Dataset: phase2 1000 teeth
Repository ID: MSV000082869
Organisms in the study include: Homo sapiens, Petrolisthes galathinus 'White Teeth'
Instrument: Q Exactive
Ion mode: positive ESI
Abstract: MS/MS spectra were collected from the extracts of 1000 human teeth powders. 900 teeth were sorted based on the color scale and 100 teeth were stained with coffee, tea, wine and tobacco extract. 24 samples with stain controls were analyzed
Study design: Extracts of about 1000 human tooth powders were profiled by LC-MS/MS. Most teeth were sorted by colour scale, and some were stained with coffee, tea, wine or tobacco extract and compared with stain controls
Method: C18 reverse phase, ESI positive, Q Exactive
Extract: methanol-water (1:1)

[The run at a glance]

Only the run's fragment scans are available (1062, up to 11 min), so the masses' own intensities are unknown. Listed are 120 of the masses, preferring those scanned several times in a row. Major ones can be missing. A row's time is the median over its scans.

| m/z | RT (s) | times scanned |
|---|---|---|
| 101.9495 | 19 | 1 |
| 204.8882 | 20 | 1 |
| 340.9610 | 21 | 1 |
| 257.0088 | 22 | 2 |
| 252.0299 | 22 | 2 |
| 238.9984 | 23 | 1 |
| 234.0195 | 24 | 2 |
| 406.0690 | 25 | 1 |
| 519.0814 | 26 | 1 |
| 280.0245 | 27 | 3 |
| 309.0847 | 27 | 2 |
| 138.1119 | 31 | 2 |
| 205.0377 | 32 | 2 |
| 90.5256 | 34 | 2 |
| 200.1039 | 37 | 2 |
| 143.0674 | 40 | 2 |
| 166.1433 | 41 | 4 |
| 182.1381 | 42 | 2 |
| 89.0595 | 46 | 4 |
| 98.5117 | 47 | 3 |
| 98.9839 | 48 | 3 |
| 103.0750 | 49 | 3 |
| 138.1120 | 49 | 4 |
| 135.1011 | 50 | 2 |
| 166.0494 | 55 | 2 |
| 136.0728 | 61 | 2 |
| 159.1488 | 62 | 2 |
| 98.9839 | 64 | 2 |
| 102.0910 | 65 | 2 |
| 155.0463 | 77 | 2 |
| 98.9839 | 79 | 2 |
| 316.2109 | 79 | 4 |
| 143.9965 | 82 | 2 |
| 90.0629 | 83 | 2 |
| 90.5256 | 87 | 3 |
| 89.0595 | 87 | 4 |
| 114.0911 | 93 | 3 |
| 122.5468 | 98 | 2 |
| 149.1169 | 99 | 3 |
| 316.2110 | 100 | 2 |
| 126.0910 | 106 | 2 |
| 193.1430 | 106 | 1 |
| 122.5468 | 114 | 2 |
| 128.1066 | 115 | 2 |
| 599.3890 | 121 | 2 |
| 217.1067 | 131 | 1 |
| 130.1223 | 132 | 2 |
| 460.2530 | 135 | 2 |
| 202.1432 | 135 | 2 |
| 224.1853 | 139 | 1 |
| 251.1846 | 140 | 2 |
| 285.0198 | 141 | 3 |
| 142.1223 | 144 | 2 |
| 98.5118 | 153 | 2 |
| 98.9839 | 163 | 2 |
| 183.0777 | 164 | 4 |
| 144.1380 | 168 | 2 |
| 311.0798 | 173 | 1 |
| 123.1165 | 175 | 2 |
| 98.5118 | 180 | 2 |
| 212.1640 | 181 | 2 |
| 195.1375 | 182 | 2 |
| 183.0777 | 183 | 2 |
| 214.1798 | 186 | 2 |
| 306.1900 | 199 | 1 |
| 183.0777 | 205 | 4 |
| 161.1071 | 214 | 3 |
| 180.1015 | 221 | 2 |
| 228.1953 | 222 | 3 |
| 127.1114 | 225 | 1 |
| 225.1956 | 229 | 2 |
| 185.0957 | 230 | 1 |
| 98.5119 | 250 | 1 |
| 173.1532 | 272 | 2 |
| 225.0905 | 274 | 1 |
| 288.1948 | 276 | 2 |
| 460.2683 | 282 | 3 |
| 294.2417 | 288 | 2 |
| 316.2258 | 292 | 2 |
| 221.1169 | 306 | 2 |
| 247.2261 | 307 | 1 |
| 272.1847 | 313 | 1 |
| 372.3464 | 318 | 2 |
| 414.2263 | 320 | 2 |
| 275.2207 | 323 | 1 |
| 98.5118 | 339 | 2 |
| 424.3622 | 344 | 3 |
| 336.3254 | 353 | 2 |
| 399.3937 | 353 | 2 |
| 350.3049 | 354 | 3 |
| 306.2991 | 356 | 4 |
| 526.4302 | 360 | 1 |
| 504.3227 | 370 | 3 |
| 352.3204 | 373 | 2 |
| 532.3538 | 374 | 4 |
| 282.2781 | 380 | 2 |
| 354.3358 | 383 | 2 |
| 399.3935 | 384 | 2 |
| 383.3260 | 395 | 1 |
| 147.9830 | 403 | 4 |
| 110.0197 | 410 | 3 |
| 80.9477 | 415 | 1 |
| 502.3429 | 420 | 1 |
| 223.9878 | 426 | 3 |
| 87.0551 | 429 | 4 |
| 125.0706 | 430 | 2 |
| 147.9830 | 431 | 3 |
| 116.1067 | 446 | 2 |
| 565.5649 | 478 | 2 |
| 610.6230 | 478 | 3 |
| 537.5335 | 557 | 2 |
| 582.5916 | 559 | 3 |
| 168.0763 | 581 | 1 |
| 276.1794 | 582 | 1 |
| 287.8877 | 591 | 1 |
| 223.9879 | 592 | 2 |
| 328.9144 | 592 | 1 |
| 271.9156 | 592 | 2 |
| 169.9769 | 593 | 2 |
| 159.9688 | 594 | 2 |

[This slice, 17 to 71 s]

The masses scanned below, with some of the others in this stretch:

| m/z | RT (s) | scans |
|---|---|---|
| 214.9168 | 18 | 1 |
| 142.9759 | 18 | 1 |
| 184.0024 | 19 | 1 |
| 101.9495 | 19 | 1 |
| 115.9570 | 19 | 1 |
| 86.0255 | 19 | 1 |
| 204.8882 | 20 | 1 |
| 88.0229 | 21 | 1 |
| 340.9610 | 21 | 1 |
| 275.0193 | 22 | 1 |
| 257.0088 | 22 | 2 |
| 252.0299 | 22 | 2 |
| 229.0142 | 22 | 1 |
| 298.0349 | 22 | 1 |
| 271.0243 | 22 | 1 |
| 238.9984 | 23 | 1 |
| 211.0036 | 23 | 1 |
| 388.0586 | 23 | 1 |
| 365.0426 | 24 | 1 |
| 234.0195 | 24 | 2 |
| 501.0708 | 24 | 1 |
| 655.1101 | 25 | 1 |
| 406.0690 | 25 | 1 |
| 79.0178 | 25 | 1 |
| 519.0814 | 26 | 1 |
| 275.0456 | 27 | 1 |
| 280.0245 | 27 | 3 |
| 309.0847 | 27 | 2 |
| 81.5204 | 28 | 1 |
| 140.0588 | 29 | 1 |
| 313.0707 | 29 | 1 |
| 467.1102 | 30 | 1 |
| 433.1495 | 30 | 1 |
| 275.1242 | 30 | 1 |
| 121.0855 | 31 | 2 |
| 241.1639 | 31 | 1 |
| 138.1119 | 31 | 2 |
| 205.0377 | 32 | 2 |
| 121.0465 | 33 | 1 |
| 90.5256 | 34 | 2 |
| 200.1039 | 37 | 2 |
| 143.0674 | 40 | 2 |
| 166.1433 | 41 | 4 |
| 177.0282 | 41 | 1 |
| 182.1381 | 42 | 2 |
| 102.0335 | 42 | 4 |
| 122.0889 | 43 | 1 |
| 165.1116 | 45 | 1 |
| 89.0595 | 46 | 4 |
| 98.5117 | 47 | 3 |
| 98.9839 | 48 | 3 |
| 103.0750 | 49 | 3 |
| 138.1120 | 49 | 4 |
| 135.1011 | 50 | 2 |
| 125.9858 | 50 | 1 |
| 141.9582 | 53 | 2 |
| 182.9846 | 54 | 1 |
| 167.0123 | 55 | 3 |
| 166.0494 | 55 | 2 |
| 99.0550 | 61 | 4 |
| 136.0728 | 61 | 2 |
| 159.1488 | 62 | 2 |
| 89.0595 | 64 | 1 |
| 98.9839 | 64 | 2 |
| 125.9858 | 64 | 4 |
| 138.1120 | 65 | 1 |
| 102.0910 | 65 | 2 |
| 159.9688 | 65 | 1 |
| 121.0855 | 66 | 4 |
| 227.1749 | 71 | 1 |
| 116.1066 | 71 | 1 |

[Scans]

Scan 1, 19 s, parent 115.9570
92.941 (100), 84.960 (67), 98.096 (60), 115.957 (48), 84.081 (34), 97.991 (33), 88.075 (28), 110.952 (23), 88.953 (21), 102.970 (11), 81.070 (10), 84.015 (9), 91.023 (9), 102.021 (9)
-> No annotation.

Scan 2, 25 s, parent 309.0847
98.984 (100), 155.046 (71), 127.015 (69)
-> Composition C8H23O8P2+; not identified further. Estimated probability 0.95. Likely class: Organic phosphoric acids and derivatives.
Assigned peaks:
m/z 155.046 C4H12O4P+
m/z 127.015 C2H8O4P+
m/z 98.984 H4O4P+

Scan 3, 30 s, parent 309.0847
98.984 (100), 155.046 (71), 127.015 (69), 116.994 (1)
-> Composition C8H23O8P2+; not identified further. Estimated probability 0.95.
Assigned peaks:
m/z 155.046 C4H12O4P+
m/z 127.015 C2H8O4P+
m/z 98.984 H4O4P+

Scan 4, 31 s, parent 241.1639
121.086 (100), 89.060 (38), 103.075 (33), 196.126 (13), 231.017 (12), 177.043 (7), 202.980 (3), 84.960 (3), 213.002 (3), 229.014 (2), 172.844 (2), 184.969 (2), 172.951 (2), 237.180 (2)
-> Composition C10H25O6+; not identified further. Another ion of the same compound would help confirm this. Estimated probability 0.98.
Assigned peaks:
m/z 121.086 C5H13O3+
m/z 103.075 C5H11O2+
m/z 89.060 C4H9O2+

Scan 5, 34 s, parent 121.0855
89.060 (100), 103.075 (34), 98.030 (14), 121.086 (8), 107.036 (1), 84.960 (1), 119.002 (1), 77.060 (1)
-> Composition C5H13O3+; not identified further. Estimated probability 1.00.
Assigned peaks:
m/z 121.086 C5H13O3+ (precursor)
m/z 103.075 C5H11O2+ (loss of H2O)
m/z 89.060 C4H9O2+ (loss of CH4O)

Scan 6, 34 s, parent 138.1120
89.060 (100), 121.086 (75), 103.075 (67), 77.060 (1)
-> Likely 2-(2-Methoxyethoxy)ethanol, COCCOCCO (C5H12O3, [M+NH4]+). Estimated probability 0.80. Likely class: Organooxygen compounds.
Structure candidates for C5H12O3 [M+NH4]+, most likely first:
2-(2-Methoxyethoxy)ethanol, COCCOCCO, p=0.80
other, p=0.20
Assigned peaks:
m/z 121.086 C5H13O3+ (loss of NH3)
m/z 103.075 C5H11O2+ (loss of H2O + NH3)
m/z 89.060 C4H9O2+

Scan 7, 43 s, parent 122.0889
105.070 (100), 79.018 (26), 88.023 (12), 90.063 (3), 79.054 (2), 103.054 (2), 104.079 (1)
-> Not annotated.

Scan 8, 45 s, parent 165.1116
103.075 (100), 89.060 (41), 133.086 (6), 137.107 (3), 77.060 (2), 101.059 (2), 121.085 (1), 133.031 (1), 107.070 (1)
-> Composition C7H17O4+; not identified further. Estimated probability 1.00.
Assigned peaks:
m/z 133.086 C6H13O3+ (loss of CH4O)
m/z 103.075 C5H11O2+ (loss of C2H6O2)
m/z 89.060 C4H9O2+ (loss of C3H8O2)

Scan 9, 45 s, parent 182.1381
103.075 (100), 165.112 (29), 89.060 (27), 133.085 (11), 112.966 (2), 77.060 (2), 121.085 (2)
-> Likely Triethylene glycol monomethyl ether, COCCOCCOCCO (C7H16O4, [M+NH4]+). Estimated probability 0.80. Likely class: Organooxygen compounds.
Structure candidates for C7H16O4 [M+NH4]+, most likely first:
Triethylene glycol monomethyl ether, COCCOCCOCCO, p=0.80
other, p=0.20
Assigned peaks:
m/z 165.112 C7H17O4+ (loss of NH3)
m/z 133.085 C6H13O3+
m/z 103.075 C5H11O2+ (piece *CCOCCOC)
m/z 89.060 C4H9O2+

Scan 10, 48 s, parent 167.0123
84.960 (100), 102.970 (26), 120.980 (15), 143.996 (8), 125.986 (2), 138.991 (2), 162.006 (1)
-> Likely inorganic or metal-containing ion. Estimated probability 0.80.

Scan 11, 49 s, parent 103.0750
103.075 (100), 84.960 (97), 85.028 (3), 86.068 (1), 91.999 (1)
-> Best ion formula, uncertain: C5H11O2+. May be an in-source fragment.

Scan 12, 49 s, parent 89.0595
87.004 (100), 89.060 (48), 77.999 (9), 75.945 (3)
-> Best ion formula, uncertain: C4H9O2+. This scan alone may not settle the call.

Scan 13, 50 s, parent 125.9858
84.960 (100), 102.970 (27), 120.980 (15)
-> Likely calcium adduct ion: CaC3H4NO2+. Estimated probability 0.65.

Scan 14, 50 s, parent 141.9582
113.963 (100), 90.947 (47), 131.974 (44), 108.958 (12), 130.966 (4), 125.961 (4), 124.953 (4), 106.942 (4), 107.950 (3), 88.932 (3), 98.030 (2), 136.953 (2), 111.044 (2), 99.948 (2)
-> Likely inorganic or metal-containing ion. Estimated probability 0.80.

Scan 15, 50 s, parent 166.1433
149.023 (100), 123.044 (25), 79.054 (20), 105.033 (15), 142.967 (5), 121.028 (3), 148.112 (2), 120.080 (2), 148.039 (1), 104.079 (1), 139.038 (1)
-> Best ion formula, uncertain: C7H20NO3+. This scan alone may not settle the call. Some main peaks are unassigned, so the spectrum may be mixed.

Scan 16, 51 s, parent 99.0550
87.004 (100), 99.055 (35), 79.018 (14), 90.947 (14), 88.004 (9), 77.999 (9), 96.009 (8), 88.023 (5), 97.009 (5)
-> Composition C4H7N2O+; not identified further. This scan alone may not settle the call.

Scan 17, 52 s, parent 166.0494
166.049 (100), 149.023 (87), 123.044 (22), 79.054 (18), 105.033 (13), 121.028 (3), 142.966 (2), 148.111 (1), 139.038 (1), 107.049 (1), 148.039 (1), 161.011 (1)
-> Composition C8H8NO3+; not identified further. Estimated probability 1.00. Likely class: Benzene and substituted derivatives.
Assigned peaks:
m/z 166.049 C8H8NO3+ (precursor)
m/z 149.023 C8H5O3+ (loss of NH3)
m/z 123.044 C7H7O2+ (loss of HNCO)
m/z 105.033 C7H5O+ (loss of CH3NO2)
m/z 79.054 C6H7+ (loss of C2HNO3)

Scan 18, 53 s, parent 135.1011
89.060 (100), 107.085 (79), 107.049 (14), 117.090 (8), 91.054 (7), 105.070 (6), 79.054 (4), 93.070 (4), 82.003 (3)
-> Losses from the precursor: C2H6O to 89.060. Fragments with one fitting formula: 89.060 C4H9O2+.

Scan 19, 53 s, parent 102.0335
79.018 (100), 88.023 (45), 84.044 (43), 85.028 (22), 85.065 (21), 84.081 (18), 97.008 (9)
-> No annotation.

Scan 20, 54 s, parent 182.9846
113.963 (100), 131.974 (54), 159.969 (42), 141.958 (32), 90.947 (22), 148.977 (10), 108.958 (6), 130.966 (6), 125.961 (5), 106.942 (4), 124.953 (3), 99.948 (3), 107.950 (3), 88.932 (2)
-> Likely iron adduct ion: FeC5H7N2O2+. Estimated probability 0.91.

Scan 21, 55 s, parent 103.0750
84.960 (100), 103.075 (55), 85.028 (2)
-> Best ion formula, uncertain: C5H11O2+. May be an in-source fragment. Some main peaks are unassigned, so the spectrum may be mixed.

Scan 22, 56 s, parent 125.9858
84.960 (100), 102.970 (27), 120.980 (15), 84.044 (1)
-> Likely calcium adduct ion: CaC3H4NO2+. Estimated probability 0.65.

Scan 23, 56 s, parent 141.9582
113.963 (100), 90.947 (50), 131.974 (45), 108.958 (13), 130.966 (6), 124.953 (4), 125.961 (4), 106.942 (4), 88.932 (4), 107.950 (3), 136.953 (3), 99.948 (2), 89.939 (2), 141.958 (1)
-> Likely inorganic or metal-containing ion. Estimated probability 0.80.

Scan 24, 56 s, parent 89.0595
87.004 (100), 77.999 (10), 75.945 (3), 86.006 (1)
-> Composition C4H9O2+; not identified further. This scan alone may not settle the call.

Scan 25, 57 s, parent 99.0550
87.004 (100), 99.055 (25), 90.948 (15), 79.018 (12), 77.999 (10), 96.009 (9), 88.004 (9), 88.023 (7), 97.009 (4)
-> Composition C4H7N2O+; not identified further. This scan alone may not settle the call.

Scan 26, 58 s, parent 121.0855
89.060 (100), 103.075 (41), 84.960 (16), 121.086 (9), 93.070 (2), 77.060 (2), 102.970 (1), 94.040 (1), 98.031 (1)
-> Composition C5H13O3+; not identified further. Estimated probability 1.00.
Assigned peaks:
m/z 121.086 C5H13O3+ (precursor)
m/z 103.075 C5H11O2+ (loss of H2O)
m/z 89.060 C4H9O2+ (loss of CH4O)

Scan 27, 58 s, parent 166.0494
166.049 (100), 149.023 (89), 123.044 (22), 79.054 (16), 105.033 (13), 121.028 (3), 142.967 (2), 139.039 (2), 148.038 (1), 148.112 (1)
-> Composition C8H8NO3+; not identified further. Estimated probability 1.00.
Assigned peaks:
m/z 166.049 C8H8NO3+ (precursor)
m/z 149.023 C8H5O3+ (loss of NH3)
m/z 123.044 C7H7O2+ (loss of HNCO)
m/z 105.033 C7H5O+ (loss of CH3NO2)
m/z 79.054 C6H7+ (loss of C2HNO3)

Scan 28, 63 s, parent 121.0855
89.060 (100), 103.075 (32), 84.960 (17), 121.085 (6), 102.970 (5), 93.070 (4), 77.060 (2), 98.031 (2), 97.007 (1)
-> Composition C5H13O3+; not identified further. Estimated probability 1.00.
Assigned peaks:
m/z 121.085 C5H13O3+ (precursor)
m/z 103.075 C5H11O2+ (loss of H2O)
m/z 89.060 C4H9O2+ (loss of CH4O)

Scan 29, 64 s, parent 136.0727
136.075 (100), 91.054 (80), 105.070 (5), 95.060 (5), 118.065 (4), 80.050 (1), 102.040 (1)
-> Composition C8H10NO+; not identified further. Estimated probability 0.92.
Assigned peaks:
m/z 136.075 C8H10NO+ (precursor)
m/z 118.065 C8H8N+ (loss of H2O)
m/z 91.054 C7H7+ (loss of CH3NO)

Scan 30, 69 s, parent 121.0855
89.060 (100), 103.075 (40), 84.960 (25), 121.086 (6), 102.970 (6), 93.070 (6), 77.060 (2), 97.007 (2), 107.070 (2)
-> Composition C5H13O3+; not identified further. Estimated probability 1.00.
Assigned peaks:
m/z 121.086 C5H13O3+ (precursor)
m/z 103.075 C5H11O2+ (loss of H2O)
m/z 89.060 C4H9O2+ (loss of CH4O)

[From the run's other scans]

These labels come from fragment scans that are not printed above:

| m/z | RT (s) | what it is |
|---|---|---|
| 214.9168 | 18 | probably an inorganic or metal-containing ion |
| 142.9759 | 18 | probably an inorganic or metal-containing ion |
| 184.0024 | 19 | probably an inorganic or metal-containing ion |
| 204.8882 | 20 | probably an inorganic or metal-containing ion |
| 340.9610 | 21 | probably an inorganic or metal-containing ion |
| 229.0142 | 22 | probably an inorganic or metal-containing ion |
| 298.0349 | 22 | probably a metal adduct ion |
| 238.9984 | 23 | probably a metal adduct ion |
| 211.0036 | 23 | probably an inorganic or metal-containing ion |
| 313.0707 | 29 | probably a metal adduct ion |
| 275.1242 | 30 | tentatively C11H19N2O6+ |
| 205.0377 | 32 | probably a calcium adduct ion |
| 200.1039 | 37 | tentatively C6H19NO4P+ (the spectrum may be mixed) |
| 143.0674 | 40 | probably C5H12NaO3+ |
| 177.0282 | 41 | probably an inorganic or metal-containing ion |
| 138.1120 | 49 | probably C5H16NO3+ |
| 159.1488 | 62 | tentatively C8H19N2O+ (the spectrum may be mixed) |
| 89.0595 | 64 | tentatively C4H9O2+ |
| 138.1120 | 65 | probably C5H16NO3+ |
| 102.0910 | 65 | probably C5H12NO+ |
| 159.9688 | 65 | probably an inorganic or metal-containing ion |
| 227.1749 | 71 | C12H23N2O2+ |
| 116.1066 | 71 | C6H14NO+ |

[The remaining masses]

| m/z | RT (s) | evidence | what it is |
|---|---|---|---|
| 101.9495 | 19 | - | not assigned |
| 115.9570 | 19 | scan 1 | not assigned |
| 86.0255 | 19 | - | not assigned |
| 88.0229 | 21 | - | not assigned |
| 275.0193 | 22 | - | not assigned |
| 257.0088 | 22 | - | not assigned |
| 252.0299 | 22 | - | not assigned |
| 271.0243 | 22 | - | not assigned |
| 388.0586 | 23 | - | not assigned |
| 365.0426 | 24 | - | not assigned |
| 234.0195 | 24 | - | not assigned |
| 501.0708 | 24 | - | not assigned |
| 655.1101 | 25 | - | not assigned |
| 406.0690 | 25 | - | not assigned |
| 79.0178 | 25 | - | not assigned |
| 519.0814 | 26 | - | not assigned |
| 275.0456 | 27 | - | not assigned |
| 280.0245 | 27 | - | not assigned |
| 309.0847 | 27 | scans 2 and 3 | C8H23O8P2+ |
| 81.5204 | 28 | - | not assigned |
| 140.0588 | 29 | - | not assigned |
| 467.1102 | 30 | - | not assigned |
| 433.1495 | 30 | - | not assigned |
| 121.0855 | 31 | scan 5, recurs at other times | C5H13O3+ (perhaps background, or a peak's tail) |
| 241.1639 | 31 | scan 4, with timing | probably [2M+H]+ of the molecule that gives 138.1119 (likely 2-(2-Methoxyethoxy)ethanol), usually a lab contaminant |
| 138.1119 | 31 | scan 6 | likely 2-(2-Methoxyethoxy)ethanol, C5H12O3 [M+NH4]+, usually a lab contaminant |
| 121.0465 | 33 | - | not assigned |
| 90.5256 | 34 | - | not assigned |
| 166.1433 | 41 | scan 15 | tentatively C7H20NO3+ (the spectrum may be mixed) |
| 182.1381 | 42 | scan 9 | likely Triethylene glycol monomethyl ether, C7H16O4 [M+NH4]+, usually a lab contaminant |
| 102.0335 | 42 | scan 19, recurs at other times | not assigned (perhaps background, or a peak's tail) |
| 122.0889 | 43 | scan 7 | not assigned |
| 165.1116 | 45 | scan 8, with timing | probably [M+H]+ of the molecule that gives 182.1381 (likely Triethylene glycol monomethyl ether), usually a lab contaminant |
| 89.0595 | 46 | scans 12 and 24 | tentatively C4H9O2+ |
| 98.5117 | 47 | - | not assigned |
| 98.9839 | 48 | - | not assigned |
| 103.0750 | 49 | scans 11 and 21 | tentatively C5H11O2+ |
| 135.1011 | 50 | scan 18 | not assigned |
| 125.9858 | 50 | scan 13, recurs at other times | probably a calcium adduct ion (perhaps background, or a peak's tail) |
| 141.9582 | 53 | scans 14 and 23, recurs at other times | probably an inorganic or metal-containing ion (perhaps background, or a peak's tail) |
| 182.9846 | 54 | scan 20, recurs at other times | probably an iron adduct ion (perhaps background, or a peak's tail) |
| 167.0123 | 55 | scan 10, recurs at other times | probably an inorganic or metal-containing ion (perhaps background, or a peak's tail) |
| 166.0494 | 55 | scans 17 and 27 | C8H8NO3+ |
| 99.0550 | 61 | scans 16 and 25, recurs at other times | probably C4H7N2O+ (perhaps background, or a peak's tail) |
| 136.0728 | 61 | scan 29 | C8H10NO+ |
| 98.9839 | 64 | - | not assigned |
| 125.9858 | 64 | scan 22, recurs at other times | probably a calcium adduct ion (perhaps background, or a peak's tail) |
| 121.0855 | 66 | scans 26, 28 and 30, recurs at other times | C5H13O3+ (perhaps background, or a peak's tail) |

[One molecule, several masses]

- At 31 s, 2 masses probably come from one molecule, likely 2-(2-Methoxyethoxy)ethanol (C5H12O3), usually a lab contaminant: 138.1119 [M+NH4]+ and 241.1639 [2M+H]+.
- At 42 s, 2 masses probably come from one molecule, likely Triethylene glycol monomethyl ether (C7H16O4), usually a lab contaminant: 182.1381 [M+NH4]+ and 165.1116 [M+H]+.